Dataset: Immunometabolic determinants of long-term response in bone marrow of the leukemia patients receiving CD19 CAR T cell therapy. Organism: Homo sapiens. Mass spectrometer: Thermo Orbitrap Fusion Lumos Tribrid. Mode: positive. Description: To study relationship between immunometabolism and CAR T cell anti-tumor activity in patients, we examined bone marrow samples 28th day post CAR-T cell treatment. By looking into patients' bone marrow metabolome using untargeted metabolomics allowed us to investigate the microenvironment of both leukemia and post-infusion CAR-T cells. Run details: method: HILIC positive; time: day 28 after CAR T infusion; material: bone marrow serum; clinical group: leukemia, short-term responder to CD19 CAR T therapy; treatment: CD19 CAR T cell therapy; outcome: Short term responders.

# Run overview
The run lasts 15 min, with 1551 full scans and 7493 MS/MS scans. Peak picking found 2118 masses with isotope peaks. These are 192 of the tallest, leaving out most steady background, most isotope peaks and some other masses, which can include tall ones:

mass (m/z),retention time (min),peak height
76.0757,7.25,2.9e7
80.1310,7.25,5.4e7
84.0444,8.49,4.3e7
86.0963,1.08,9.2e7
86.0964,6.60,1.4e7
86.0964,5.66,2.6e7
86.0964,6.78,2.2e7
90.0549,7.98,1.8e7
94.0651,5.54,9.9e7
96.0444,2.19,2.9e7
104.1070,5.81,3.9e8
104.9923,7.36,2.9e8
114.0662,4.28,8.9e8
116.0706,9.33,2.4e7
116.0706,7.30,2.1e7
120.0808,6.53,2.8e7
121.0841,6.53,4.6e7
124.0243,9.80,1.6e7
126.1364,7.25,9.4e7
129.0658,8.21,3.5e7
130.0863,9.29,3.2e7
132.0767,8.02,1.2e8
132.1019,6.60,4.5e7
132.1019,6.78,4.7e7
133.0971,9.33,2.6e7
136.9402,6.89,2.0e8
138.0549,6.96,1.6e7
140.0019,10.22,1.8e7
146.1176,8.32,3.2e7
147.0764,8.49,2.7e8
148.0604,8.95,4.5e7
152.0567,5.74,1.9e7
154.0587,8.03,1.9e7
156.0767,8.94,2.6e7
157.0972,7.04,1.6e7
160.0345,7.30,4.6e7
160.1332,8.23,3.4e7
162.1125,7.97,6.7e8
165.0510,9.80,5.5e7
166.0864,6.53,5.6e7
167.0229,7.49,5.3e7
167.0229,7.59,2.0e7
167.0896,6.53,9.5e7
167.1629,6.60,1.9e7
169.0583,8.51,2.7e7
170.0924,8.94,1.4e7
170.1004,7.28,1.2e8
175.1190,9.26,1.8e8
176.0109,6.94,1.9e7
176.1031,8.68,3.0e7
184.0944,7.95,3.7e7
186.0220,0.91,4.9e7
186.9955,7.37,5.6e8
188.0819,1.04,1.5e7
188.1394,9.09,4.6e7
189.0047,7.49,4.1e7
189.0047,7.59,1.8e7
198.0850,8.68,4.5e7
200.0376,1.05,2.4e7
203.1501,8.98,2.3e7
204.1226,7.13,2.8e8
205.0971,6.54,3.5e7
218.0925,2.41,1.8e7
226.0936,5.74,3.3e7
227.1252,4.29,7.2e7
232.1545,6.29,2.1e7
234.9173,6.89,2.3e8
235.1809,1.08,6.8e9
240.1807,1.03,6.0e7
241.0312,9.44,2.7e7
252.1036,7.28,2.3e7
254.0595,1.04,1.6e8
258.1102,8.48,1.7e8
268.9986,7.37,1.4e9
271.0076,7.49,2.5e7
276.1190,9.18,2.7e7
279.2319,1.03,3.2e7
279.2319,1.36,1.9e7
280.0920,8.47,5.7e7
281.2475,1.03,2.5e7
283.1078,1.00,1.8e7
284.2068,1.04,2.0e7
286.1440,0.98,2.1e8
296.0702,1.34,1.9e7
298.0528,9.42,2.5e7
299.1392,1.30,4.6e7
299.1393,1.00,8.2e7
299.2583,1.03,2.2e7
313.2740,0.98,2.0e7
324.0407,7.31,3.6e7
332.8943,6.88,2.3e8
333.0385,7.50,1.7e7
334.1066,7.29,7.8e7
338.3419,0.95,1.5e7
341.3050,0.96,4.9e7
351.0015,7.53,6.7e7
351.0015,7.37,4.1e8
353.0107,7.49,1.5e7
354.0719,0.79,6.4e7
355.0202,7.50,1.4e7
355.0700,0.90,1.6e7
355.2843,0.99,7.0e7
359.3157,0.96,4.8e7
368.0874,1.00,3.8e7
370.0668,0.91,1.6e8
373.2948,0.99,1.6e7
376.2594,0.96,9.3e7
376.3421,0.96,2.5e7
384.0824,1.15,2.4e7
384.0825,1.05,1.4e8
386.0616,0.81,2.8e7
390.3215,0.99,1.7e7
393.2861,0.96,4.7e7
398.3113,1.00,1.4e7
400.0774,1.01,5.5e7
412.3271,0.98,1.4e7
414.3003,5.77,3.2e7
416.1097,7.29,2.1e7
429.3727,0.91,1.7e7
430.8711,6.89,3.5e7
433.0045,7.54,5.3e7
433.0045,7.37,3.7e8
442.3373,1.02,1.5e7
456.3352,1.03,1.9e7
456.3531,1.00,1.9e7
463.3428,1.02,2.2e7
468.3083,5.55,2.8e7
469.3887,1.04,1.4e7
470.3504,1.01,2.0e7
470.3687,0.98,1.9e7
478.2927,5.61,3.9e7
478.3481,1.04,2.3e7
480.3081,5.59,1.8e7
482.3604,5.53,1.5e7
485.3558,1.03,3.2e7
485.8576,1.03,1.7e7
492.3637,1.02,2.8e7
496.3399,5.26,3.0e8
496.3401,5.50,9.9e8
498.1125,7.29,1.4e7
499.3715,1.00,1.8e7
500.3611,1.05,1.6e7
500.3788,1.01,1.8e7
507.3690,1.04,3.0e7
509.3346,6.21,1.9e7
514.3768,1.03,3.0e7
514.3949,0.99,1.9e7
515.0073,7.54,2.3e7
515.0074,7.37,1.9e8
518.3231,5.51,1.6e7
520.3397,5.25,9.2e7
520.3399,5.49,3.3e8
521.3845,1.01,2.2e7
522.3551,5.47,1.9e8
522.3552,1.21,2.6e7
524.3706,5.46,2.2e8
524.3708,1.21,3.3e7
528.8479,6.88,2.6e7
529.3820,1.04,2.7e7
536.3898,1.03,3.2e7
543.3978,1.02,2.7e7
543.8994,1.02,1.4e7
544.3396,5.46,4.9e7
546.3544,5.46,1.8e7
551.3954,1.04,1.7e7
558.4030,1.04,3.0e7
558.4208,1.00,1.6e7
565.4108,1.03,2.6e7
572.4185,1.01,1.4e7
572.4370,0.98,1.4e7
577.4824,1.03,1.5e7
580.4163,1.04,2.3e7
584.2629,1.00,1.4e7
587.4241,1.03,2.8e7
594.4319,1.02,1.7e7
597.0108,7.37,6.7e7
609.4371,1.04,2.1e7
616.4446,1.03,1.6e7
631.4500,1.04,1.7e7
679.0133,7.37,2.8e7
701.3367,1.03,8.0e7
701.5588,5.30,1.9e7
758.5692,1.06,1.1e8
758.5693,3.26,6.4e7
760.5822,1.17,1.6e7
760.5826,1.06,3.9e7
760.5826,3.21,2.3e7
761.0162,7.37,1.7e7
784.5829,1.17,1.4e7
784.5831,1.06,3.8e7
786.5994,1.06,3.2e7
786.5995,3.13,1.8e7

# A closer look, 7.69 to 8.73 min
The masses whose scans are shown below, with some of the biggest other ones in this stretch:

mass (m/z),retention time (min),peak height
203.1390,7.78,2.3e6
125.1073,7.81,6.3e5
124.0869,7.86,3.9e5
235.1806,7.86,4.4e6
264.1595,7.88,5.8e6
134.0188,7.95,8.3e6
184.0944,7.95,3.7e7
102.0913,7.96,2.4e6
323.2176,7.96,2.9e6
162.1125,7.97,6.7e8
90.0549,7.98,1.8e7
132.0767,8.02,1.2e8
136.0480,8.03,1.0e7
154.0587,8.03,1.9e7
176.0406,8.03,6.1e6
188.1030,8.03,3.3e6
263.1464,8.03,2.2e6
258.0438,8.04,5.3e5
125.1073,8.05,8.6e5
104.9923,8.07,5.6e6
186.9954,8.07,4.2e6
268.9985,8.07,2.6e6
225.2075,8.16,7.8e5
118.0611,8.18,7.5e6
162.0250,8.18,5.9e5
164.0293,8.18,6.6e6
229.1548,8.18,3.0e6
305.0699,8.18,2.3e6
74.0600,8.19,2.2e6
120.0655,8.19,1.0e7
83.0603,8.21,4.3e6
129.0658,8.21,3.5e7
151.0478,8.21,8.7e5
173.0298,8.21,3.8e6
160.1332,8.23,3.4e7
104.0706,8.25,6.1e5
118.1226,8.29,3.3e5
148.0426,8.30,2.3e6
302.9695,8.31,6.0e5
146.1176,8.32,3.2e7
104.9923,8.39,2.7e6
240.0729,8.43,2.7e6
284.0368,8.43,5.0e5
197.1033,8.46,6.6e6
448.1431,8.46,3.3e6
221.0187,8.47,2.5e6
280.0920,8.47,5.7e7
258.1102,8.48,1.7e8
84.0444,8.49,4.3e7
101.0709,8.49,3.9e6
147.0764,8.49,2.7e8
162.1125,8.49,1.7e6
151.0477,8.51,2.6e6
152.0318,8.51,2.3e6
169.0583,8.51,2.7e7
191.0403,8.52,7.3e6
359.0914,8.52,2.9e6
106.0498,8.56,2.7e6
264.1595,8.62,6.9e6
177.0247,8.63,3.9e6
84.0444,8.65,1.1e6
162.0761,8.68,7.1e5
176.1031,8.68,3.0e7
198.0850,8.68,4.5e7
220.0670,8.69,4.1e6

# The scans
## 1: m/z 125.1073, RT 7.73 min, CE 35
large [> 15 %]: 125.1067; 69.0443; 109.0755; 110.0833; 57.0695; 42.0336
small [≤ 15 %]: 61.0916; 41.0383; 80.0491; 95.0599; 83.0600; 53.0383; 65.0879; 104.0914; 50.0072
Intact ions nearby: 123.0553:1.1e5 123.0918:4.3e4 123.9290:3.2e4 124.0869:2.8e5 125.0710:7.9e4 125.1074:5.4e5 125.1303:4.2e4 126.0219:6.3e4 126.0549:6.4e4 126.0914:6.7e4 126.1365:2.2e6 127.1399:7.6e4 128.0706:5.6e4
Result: Ion formula C7H13N2+; adduct and structure open. Likely class: Azoles.
Peak formulas, by exact mass: 41.0383 C3H5+ loss of C4H8N2 | 42.0336 C2H4N+ loss of C5H9N | 53.0383 C4H5+ loss of C3H8N2 | 57.0695 C4H9+ loss of C3H4N2 | 69.0443 C3H5N2+ loss of C4H8 | 80.0491 C5H6N+ loss of C2H7N | 83.0600 C4H7N2+ loss of C3H6 | 95.0599 C5H7N2+ loss of C2H6 | 109.0755 C6H9N2+ loss of CH4 | 125.1067 C7H13N2+ precursor

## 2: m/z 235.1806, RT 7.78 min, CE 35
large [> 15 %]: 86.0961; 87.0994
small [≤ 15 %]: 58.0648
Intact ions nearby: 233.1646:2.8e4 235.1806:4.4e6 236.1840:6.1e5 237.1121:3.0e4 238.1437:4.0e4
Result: Likely formula C14H22N2O ([M+H]+, ion C14H23N2O+). Likely class: Benzene and substituted derivatives.
Peak formulas, by exact mass: 58.0648 C3H8N+ | 86.0961 C5H12N+

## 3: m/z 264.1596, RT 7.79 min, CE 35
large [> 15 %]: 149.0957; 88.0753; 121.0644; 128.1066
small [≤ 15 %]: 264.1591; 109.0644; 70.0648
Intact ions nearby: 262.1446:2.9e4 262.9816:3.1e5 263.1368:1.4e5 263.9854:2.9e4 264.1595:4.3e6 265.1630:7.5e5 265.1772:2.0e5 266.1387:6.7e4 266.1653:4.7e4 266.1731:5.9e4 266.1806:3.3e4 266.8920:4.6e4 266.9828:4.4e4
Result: Ion formula C15H22NO3+; adduct and structure open.
Peak formulas, by exact mass: 70.0648 C4H8N+ | 88.0753 C4H10NO+ | 109.0644 C7H9O+ | 121.0644 C8H9O+ | 128.1066 C7H14NO+ | 149.0957 C10H13O+ | 264.1591 C15H22NO3+ precursor

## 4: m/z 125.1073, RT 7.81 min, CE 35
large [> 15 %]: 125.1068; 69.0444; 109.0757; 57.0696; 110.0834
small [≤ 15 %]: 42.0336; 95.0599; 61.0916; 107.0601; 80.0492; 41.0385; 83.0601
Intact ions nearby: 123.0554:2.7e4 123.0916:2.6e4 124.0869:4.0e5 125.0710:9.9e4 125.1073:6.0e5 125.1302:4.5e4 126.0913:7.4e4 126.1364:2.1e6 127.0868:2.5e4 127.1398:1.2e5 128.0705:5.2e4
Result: Ion formula C7H13N2+; adduct and structure open. Likely class: Azoles.
Peak formulas, by exact mass: 41.0385 C3H5+ loss of C4H8N2 | 42.0336 C2H4N+ loss of C5H9N | 57.0696 C4H9+ loss of C3H4N2 | 69.0444 C3H5N2+ loss of C4H8 | 80.0492 C5H6N+ loss of C2H7N | 83.0601 C4H7N2+ loss of C3H6 | 95.0599 C5H7N2+ loss of C2H6 | 109.0757 C6H9N2+ loss of CH4 | 125.1068 C7H13N2+ precursor

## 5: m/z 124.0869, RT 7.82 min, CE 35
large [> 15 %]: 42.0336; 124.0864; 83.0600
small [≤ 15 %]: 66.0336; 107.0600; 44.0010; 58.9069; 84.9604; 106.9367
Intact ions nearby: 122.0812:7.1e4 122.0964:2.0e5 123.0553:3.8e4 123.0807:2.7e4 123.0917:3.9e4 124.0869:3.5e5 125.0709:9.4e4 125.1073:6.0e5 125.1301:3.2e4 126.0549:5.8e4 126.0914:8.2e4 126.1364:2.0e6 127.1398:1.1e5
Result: Ion formula C6H10N3+; adduct and structure open. Possibly formed in the source.
Peak formulas, by exact mass: 42.0336 C2H4N+ loss of C4H6N2 | 66.0336 C4H4N+ loss of C2H6N2 | 83.0600 C4H7N2+ loss of C2H3N | 107.0600 C6H7N2+ loss of NH3 | 124.0864 C6H10N3+ precursor

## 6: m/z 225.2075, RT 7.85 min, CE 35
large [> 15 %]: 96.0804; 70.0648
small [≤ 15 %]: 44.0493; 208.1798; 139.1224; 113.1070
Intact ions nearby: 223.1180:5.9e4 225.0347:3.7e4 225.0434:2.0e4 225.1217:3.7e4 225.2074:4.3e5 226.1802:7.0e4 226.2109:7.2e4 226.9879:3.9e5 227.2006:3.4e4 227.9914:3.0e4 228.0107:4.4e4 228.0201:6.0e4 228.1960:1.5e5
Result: Likely formula C12H24N4 ([M+H]+, ion C12H25N4+).
Ranked candidates for C12H24N4 [M+H]+: CC1CC2NC(C)NC3NC(C)CC(N1)C23 0.16 | 5,12-dimethyl-1,4,8,11-tetrazacyclotetradeca-4,11-diene, CC1=NCCNCCC(C)=NCCNCC1 0.08 | CC1CC2NC(C)CC3NC(C)CC(N1)N32 0.07 | none of these 0.69
Peak formulas, by exact mass: 44.0493 C2H6N+ | 70.0648 C4H8N+ | 96.0804 C6H10N+ | 113.1070 C6H13N2+ | 139.1224 C8H15N2+ loss of C4H10N2 | 208.1798 C12H22N3+ loss of NH3

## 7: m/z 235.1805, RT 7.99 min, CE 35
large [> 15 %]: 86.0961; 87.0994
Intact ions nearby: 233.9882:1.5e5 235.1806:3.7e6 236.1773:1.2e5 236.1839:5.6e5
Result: Likely formula C14H22N2O ([M+H]+, ion C14H23N2O+). Likely class: Benzene and substituted derivatives.
Peak formulas, by exact mass: 86.0961 C5H12N+

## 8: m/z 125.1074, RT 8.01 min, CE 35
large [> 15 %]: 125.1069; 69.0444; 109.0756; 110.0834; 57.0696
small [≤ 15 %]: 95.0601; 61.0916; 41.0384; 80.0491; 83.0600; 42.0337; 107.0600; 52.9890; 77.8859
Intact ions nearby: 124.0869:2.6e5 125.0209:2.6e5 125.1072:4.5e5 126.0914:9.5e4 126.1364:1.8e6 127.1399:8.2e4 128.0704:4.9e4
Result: Ion formula C7H13N2+; adduct and structure open. Likely class: Azoles.
Peak formulas, by exact mass: 41.0384 C3H5+ loss of C4H8N2 | 42.0337 C2H4N+ loss of C5H9N | 57.0696 C4H9+ loss of C3H4N2 | 69.0444 C3H5N2+ loss of C4H8 | 80.0491 C5H6N+ loss of C2H7N | 83.0600 C4H7N2+ loss of C3H6 | 95.0601 C5H7N2+ loss of C2H6 | 109.0756 C6H9N2+ loss of CH4 | 125.1069 C7H13N2+ precursor

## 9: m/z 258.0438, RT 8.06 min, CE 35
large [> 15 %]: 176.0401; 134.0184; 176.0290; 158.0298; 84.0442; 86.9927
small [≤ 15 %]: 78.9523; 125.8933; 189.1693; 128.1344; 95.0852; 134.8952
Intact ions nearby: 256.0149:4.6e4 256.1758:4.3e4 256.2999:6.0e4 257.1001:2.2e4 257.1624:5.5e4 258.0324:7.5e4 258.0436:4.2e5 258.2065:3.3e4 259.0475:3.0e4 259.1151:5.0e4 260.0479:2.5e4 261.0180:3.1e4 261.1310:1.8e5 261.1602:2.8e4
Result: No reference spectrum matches. Formula: undetermined. Small ions: 95.0852 C7H11+, 84.0442 C4H6NO+. Possible markers: 84.0442 (glutamate or glutamine fragment).

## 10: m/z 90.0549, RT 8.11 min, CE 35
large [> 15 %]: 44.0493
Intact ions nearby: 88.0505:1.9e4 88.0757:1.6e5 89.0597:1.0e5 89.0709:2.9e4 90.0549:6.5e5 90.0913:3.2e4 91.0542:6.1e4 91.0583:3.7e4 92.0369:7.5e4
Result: Ion formula C3H8NO2+; adduct and structure open. Likely class: Carboxylic acids and derivatives. Possibly formed in the source.
Peak formulas, by exact mass: 44.0493 C2H6N+ loss of CH2O2

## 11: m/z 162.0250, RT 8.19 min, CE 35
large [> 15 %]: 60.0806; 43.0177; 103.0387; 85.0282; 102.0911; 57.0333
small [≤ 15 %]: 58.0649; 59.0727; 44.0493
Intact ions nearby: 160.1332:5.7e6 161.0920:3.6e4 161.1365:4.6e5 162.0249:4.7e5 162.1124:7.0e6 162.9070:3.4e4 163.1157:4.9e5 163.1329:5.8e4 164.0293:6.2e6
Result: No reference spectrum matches. Formula: undetermined. The spectrum may be mixed.

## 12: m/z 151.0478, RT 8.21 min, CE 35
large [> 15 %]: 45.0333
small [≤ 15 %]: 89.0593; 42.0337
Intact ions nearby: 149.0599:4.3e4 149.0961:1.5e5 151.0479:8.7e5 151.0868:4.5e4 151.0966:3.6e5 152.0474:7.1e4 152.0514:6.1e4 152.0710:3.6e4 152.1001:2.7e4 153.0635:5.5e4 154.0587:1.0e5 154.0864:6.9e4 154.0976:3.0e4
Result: Ion formula C5H8N2NaO2+; adduct and structure open. Another ion of the same compound would help confirm this.
Peak formulas, by exact mass: 42.0337 C2H4N+ | 45.0333 C2H5O+

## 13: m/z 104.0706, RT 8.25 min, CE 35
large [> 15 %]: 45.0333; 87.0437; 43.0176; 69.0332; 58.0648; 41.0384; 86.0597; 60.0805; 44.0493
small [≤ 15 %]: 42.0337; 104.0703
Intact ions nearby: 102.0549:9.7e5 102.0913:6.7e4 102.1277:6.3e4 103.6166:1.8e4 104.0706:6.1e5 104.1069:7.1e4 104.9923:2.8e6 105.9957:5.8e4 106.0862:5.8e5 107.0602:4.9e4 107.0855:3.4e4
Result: [M+H]+ of gamma-Aminobutyric acid (C4H9NO2); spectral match. C(CN)CC(=O)O. Class: Organic acids and derivatives > Carboxylic acids and derivatives.
Peak formulas, by exact mass: 41.0384 C3H5+ loss of CH5NO2 | 43.0176 C2H3O+ loss of C2H7NO | 45.0333 C2H5O+ loss of C2H5NO | 58.0648 C3H8N+ loss of CH2O2 | 69.0332 C4H5O+ loss of H2O + NH3 | 86.0597 C4H8NO+ loss of H2O | 87.0437 C4H7O2+ loss of NH3 | 104.0703 C4H10NO2+ precursor

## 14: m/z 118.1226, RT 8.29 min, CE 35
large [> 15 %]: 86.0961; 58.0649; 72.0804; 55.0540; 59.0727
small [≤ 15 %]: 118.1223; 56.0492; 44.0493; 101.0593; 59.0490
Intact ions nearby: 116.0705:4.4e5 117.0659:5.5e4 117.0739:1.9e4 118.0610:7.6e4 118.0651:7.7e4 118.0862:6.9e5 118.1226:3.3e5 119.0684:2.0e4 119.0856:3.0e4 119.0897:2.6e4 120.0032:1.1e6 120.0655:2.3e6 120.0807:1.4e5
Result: Likely formula C6H15NO ([M+H]+, ion C6H16NO+). The spectrum may be mixed.
Peak formulas, by exact mass: 44.0493 C2H6N+ loss of C4H10O | 55.0540 C4H7+ | 56.0492 C3H6N+ | 58.0649 C3H8N+ loss of C3H8O | 59.0490 C3H7O+ loss of C3H9N | 72.0804 C4H10N+ loss of C2H6O | 86.0961 C5H12N+ loss of CH4O | 118.1223 C6H16NO+ precursor

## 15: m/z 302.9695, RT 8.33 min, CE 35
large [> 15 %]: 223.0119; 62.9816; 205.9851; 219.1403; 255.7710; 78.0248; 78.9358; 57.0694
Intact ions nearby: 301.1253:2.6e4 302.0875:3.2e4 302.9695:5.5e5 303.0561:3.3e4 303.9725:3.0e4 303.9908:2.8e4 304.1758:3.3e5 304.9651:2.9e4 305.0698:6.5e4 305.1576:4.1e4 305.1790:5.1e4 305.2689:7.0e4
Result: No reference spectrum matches. Formula: undetermined. Precursor loses SO3 to 223.0119. Small ions: 57.0694 C4H9+.

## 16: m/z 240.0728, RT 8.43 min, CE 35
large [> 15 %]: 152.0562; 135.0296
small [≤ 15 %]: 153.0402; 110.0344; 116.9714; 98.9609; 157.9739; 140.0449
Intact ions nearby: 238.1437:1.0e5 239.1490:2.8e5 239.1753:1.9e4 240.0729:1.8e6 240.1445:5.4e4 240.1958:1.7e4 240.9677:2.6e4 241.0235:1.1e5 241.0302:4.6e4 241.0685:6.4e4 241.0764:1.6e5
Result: Likely 9-Carboxymethoxymethylguanine, Nc1nc2c(ncn2COCC(=O)O)c(=O)[nH]1 or a close isomer (C8H9N5O4, [M+H]+).
Ranked candidates for C8H9N5O4 [M+H]+: 9-Carboxymethoxymethylguanine, Nc1nc2c(ncn2COCC(=O)O)c(=O)[nH]1 0.33 | none of these 0.67
Peak formulas, by exact mass: 110.0344 C4H4N3O+ | 135.0296 C5H3N4O+ | 140.0449 C5H6N3O2+ | 152.0562 C5H6N5O+ loss of C3H4O3 | 153.0402 C5H5N4O2+ loss of C3H5NO2

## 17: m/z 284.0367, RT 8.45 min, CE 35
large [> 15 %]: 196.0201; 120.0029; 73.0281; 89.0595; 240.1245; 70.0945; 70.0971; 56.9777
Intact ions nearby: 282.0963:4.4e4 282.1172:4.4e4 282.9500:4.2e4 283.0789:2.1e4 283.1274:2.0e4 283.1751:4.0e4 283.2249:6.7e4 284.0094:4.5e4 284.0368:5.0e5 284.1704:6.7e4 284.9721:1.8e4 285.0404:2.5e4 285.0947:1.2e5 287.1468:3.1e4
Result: Elutes with scan 16, and the two masses fit one molecule, C8H9N5O4, as [M+H]+ there and [M+2Na-H]+ here. Going by this scan only: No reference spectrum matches. Formula: undetermined. Small ions: 89.0595 C4H9O2+, 73.0281 C3H5O2+. Possible markers: 89.0595 (polyethylene glycol unit).

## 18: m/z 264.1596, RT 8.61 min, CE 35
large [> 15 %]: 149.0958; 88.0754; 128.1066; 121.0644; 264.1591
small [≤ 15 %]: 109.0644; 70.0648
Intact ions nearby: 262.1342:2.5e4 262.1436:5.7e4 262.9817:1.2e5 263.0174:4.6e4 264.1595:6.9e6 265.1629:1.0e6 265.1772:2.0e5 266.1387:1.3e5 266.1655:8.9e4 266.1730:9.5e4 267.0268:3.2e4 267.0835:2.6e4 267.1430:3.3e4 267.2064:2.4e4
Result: Ion formula C15H22NO3+; adduct and structure open. Likely class: Organooxygen compounds.
Peak formulas, by exact mass: 70.0648 C4H8N+ | 88.0754 C4H10NO+ | 109.0644 C7H9O+ | 121.0644 C8H9O+ | 128.1066 C7H14NO+ | 149.0958 C10H13O+ | 264.1591 C15H22NO3+ precursor

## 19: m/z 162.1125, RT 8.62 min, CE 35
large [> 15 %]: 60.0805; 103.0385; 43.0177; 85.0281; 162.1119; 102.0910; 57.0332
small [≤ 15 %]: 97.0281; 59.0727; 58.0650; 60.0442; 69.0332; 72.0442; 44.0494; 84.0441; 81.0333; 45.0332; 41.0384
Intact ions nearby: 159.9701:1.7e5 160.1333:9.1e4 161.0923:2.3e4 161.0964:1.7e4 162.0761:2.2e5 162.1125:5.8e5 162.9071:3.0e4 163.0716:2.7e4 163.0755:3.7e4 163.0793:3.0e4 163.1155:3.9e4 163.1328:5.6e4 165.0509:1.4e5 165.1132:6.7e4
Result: Ion formula C7H16NO3+; adduct and structure open. Likely class: Organonitrogen compounds.
Peak formulas, by exact mass: 41.0384 C3H5+ | 43.0177 C2H3O+ | 44.0494 C2H6N+ | 45.0332 C2H5O+ | 57.0332 C3H5O+ | 58.0650 C3H8N+ | 60.0442 C2H6NO+ | 60.0805 C3H10N+ | 69.0332 C4H5O+ | 72.0442 C3H6NO+ loss of C4H10O2 | 81.0333 C5H5O+ | 84.0441 C4H6NO+ | 85.0281 C4H5O2+ | 102.0910 C5H12NO+ loss of C2H4O2 | 103.0385 C4H7O3+ loss of C3H9N | 162.1119 C7H16NO3+ precursor

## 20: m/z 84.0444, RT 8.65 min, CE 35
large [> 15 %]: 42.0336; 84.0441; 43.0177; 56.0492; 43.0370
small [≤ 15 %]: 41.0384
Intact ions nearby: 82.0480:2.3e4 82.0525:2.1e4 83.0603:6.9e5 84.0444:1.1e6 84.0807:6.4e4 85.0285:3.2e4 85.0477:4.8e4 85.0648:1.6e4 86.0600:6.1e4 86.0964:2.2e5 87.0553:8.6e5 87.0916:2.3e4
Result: Ion formula C4H6NO+; adduct and structure open. Possibly formed in the source.
Peak formulas, by exact mass: 41.0384 C3H5+ loss of HNCO | 42.0336 C2H4N+ loss of C2H2O | 43.0177 C2H3O+ loss of C2H3N | 56.0492 C3H6N+ loss of CO | 84.0441 C4H6NO+ precursor

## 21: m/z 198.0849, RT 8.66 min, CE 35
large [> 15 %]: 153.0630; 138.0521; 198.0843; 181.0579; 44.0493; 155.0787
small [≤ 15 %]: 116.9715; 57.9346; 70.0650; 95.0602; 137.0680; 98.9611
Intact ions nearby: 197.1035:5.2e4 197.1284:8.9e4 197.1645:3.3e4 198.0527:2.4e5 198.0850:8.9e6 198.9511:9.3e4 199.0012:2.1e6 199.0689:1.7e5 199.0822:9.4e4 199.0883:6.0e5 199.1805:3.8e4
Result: Putatively Citrulline (C6H13N3O3, [M+Na]+): NC(=O)NCCCC(N)C(=O)O.
Peak formulas, by exact mass: 137.0680 C5H10N2NaO+ loss of CH3NO2 | 138.0521 C5H9NNaO2+ loss of CH4N2O | 153.0630 C5H10N2NaO2+ loss of CH3NO | 155.0787 C5H12N2NaO2+ loss of HNCO | 181.0579 C6H10N2NaO3+ loss of NH3 | 198.0843 C6H13N3NaO3+ precursor

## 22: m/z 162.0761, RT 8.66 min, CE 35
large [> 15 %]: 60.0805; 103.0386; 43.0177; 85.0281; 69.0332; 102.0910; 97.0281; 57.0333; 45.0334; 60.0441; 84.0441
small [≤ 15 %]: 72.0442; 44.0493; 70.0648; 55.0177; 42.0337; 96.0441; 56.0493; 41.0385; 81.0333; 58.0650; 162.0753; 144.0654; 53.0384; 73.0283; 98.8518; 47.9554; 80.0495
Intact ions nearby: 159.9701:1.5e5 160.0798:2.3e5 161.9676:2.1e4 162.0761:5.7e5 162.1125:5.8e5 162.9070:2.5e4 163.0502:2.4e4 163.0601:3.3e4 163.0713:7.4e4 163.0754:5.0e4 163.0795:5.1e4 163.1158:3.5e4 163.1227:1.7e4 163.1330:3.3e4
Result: Ion formula C6H12NO4+; adduct and structure open.
Ranked candidates for C6H13NO5 [M+H-H2O]+: 2-amino-6-(hydroxymethyl)oxane-3,4,5-triol, NC1OC(CO)C(O)C(O)C1O 0.25 | 3-amino-3-deoxy-glucopyranose, NC1C(O)C(O)OC(CO)C1O 0.11 | Glucosamine, NC1C(O)OC(CO)C(O)C1O 0.07 | none of these 0.57
Peak formulas, by exact mass: 41.0385 C3H5+ | 42.0337 C2H4N+ | 43.0177 C2H3O+ | 44.0493 C2H6N+ | 45.0334 C2H5O+ | 53.0384 C4H5+ | 55.0177 C3H3O+ | 56.0493 C3H6N+ | 57.0333 C3H5O+ | 58.0650 C3H8N+ | 60.0441 C2H6NO+ | 60.0805 C3H10N+ | 69.0332 C4H5O+ loss of C2H7NO3 | 70.0648 C4H8N+ loss of C2H4O4 | 72.0442 C3H6NO+ loss of C3H6O3 | 73.0283 C3H5O2+ loss of C3H7NO2 | 80.0495 C5H6N+ | 81.0333 C5H5O+ | 84.0441 C4H6NO+ loss of C2H6O3 | 85.0281 C4H5O2+ loss of C2H7NO2 | 96.0441 C5H6NO+ | 97.0281 C5H5O2+ | 103.0386 C4H7O3+ loss of C2H5NO | 144.0654 C6H10NO3+ loss of H2O | 162.0753 C6H12NO4+ precursor

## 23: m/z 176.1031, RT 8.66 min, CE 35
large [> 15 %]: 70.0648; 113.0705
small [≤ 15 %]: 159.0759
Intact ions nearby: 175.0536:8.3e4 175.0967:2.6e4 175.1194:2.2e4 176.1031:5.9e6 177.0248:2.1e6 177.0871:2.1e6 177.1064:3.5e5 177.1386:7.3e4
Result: Elutes with scan 21, and the two masses fit one molecule, C6H13N3O3, as [M+Na]+ there and [M+H]+ here. Level 2: Citrulline | C6H13N3O3 | [M+H]+ | NC(=O)NCCCC(N)C(=O)O.
Peak formulas, by exact mass: 70.0648 C4H8N+ | 113.0705 C5H9N2O+ loss of CH5NO2 | 159.0759 C6H11N2O3+ loss of NH3

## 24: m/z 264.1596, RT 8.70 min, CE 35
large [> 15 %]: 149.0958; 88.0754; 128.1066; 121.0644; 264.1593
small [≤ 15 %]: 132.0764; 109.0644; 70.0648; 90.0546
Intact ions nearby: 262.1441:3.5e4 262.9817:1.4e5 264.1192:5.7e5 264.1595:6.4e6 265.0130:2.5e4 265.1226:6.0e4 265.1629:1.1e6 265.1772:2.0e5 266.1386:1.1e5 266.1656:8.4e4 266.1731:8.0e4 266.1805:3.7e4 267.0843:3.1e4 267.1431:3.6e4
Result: Ion formula C15H22NO3+; adduct and structure open. Likely class: Organooxygen compounds.
Peak formulas, by exact mass: 70.0648 C4H8N+ | 88.0754 C4H10NO+ | 90.0546 C3H8NO2+ | 109.0644 C7H9O+ | 121.0644 C8H9O+ | 128.1066 C7H14NO+ | 149.0958 C10H13O+ | 264.1593 C15H22NO3+ precursor

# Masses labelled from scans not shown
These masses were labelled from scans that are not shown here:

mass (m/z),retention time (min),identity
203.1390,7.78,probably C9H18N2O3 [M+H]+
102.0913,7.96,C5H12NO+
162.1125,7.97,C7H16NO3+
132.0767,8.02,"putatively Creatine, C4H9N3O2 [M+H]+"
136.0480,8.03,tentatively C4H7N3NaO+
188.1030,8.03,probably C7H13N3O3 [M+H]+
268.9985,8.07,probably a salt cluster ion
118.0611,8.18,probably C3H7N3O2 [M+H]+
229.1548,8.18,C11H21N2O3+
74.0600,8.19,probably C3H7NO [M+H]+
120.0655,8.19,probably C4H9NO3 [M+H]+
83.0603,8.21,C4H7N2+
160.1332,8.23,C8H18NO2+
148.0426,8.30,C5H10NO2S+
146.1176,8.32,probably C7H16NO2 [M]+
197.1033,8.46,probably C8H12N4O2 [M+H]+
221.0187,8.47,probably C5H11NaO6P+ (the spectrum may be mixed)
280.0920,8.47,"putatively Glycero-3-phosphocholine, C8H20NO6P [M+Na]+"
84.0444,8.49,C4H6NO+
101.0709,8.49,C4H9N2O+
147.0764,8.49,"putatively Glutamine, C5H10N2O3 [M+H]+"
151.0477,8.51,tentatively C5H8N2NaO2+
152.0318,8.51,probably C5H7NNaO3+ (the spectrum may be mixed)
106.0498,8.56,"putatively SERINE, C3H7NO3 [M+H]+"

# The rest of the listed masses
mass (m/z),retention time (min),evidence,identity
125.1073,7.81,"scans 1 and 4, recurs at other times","C7H13N2+ (perhaps background, or a peak's tail)"
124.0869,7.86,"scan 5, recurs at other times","C6H10N3+ (perhaps background, or a peak's tail)"
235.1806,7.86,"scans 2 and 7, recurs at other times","probably C14H22N2O [M+H]+ (perhaps background, or a peak's tail)"
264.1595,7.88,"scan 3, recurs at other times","C15H22NO3+ (perhaps background, or a peak's tail)"
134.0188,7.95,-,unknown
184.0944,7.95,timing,probably [M+Na]+ of the molecule that gives 162.1125 (C7H15NO3)
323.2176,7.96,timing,probably [2M+H]+ of the molecule that gives 162.1125 (C7H15NO3)
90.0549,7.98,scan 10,C3H8NO2+
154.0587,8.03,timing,probably [M+Na]+ of the molecule that gives 132.0767 (putatively Creatine)
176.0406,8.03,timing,probably [M+2Na-H]+ of the molecule that gives 132.0767 (putatively Creatine)
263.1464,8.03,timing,probably [2M+H]+ of the molecule that gives 132.0767 (putatively Creatine)
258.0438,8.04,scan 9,unknown
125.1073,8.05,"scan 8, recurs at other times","C7H13N2+ (perhaps background, or a peak's tail)"
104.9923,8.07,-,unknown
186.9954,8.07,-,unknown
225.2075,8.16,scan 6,probably C12H24N4 [M+H]+
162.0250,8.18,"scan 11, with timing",probably [M+2Na-H]+ of the molecule that gives 118.0611 (C3H7N3O2)
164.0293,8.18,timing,probably [M+2Na-H]+ of the molecule that gives 120.0655 (C4H9NO3)
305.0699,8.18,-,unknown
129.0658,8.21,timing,probably [M+H]+ of the molecule that gives 151.0478 (C5H8N2O2)
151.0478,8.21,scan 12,"probably C5H8N2NaO2+, which with 129.0658 and 173.0298 fits [M+Na]+ of C5H8N2O2"
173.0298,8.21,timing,probably [M+2Na-H]+ of the molecule that gives 151.0478 (C5H8N2O2)
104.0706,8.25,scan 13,"putatively gamma-Aminobutyric acid, C4H9NO2 [M+H]+"
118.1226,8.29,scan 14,probably C6H15NO [M+H]+ (the spectrum may be mixed)
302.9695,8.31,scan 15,unknown
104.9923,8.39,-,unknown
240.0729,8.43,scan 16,"likely 9-Carboxymethoxymethylguanine or an isomer, C8H9N5O4 [M+H]+"
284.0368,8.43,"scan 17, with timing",probably [M+2Na-H]+ of the molecule that gives 240.0729 (likely 9-Carboxymethoxymethylguanine or an isomer)
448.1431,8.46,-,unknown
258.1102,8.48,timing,probably [M+H]+ of the molecule that gives 280.0920 (putatively Glycero-3-phosphocholine)
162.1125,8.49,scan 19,C7H16NO3+
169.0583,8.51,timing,probably [M+Na]+ of the molecule that gives 147.0764 (putatively Glutamine)
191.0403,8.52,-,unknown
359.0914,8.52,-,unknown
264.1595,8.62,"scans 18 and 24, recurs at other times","C15H22NO3+ (perhaps background, or a peak's tail)"
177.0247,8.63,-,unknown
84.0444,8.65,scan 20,C4H6NO+
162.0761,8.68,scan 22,C6H12NO4+
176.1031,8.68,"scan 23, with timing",probably [M+H]+ of the molecule that gives 198.0850 (putatively Citrulline)
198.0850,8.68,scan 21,"putatively Citrulline, C6H13N3O3 [M+Na]+"
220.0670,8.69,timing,probably [M+2Na-H]+ of the molecule that gives 198.0850 (putatively Citrulline)

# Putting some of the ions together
- At 7.97 min, 3 masses probably come from one molecule, C7H15NO3: 162.1125 [M+H]+, 184.0944 [M+Na]+ and 323.2176 [2M+H]+.
- At 8.02 min, 4 masses probably come from one molecule, putatively Creatine (C4H9N3O2): 132.0767 [M+H]+, 154.0587 [M+Na]+, 176.0406 [M+2Na-H]+ and 263.1464 [2M+H]+.
- At 8.18 min, 2 masses probably come from one molecule, C3H7N3O2: 118.0611 [M+H]+ and 162.0250 [M+2Na-H]+.
- At 8.19 min, 2 masses probably come from one molecule, C4H9NO3: 120.0655 [M+H]+ and 164.0293 [M+2Na-H]+.
- At 8.21 min, 3 masses probably come from one molecule, C5H8N2O2: 151.0478 [M+Na]+, 129.0658 [M+H]+ and 173.0298 [M+2Na-H]+.
- At 8.43 min, 2 masses probably come from one molecule, likely 9-Carboxymethoxymethylguanine or an isomer (C8H9N5O4): 240.0729 [M+H]+ and 284.0368 [M+2Na-H]+.
- At 8.47 min, 2 masses probably come from one molecule, putatively Glycero-3-phosphocholine (C8H20NO6P): 280.0920 [M+Na]+ and 258.1102 [M+H]+.
- At 8.49 min, 2 masses probably come from one molecule, putatively Glutamine (C5H10N2O3): 147.0764 [M+H]+ and 169.0583 [M+Na]+.
- At 8.68 min, 3 masses probably come from one molecule, putatively Citrulline (C6H13N3O3): 198.0850 [M+Na]+, 176.1031 [M+H]+ and 220.0670 [M+2Na-H]+.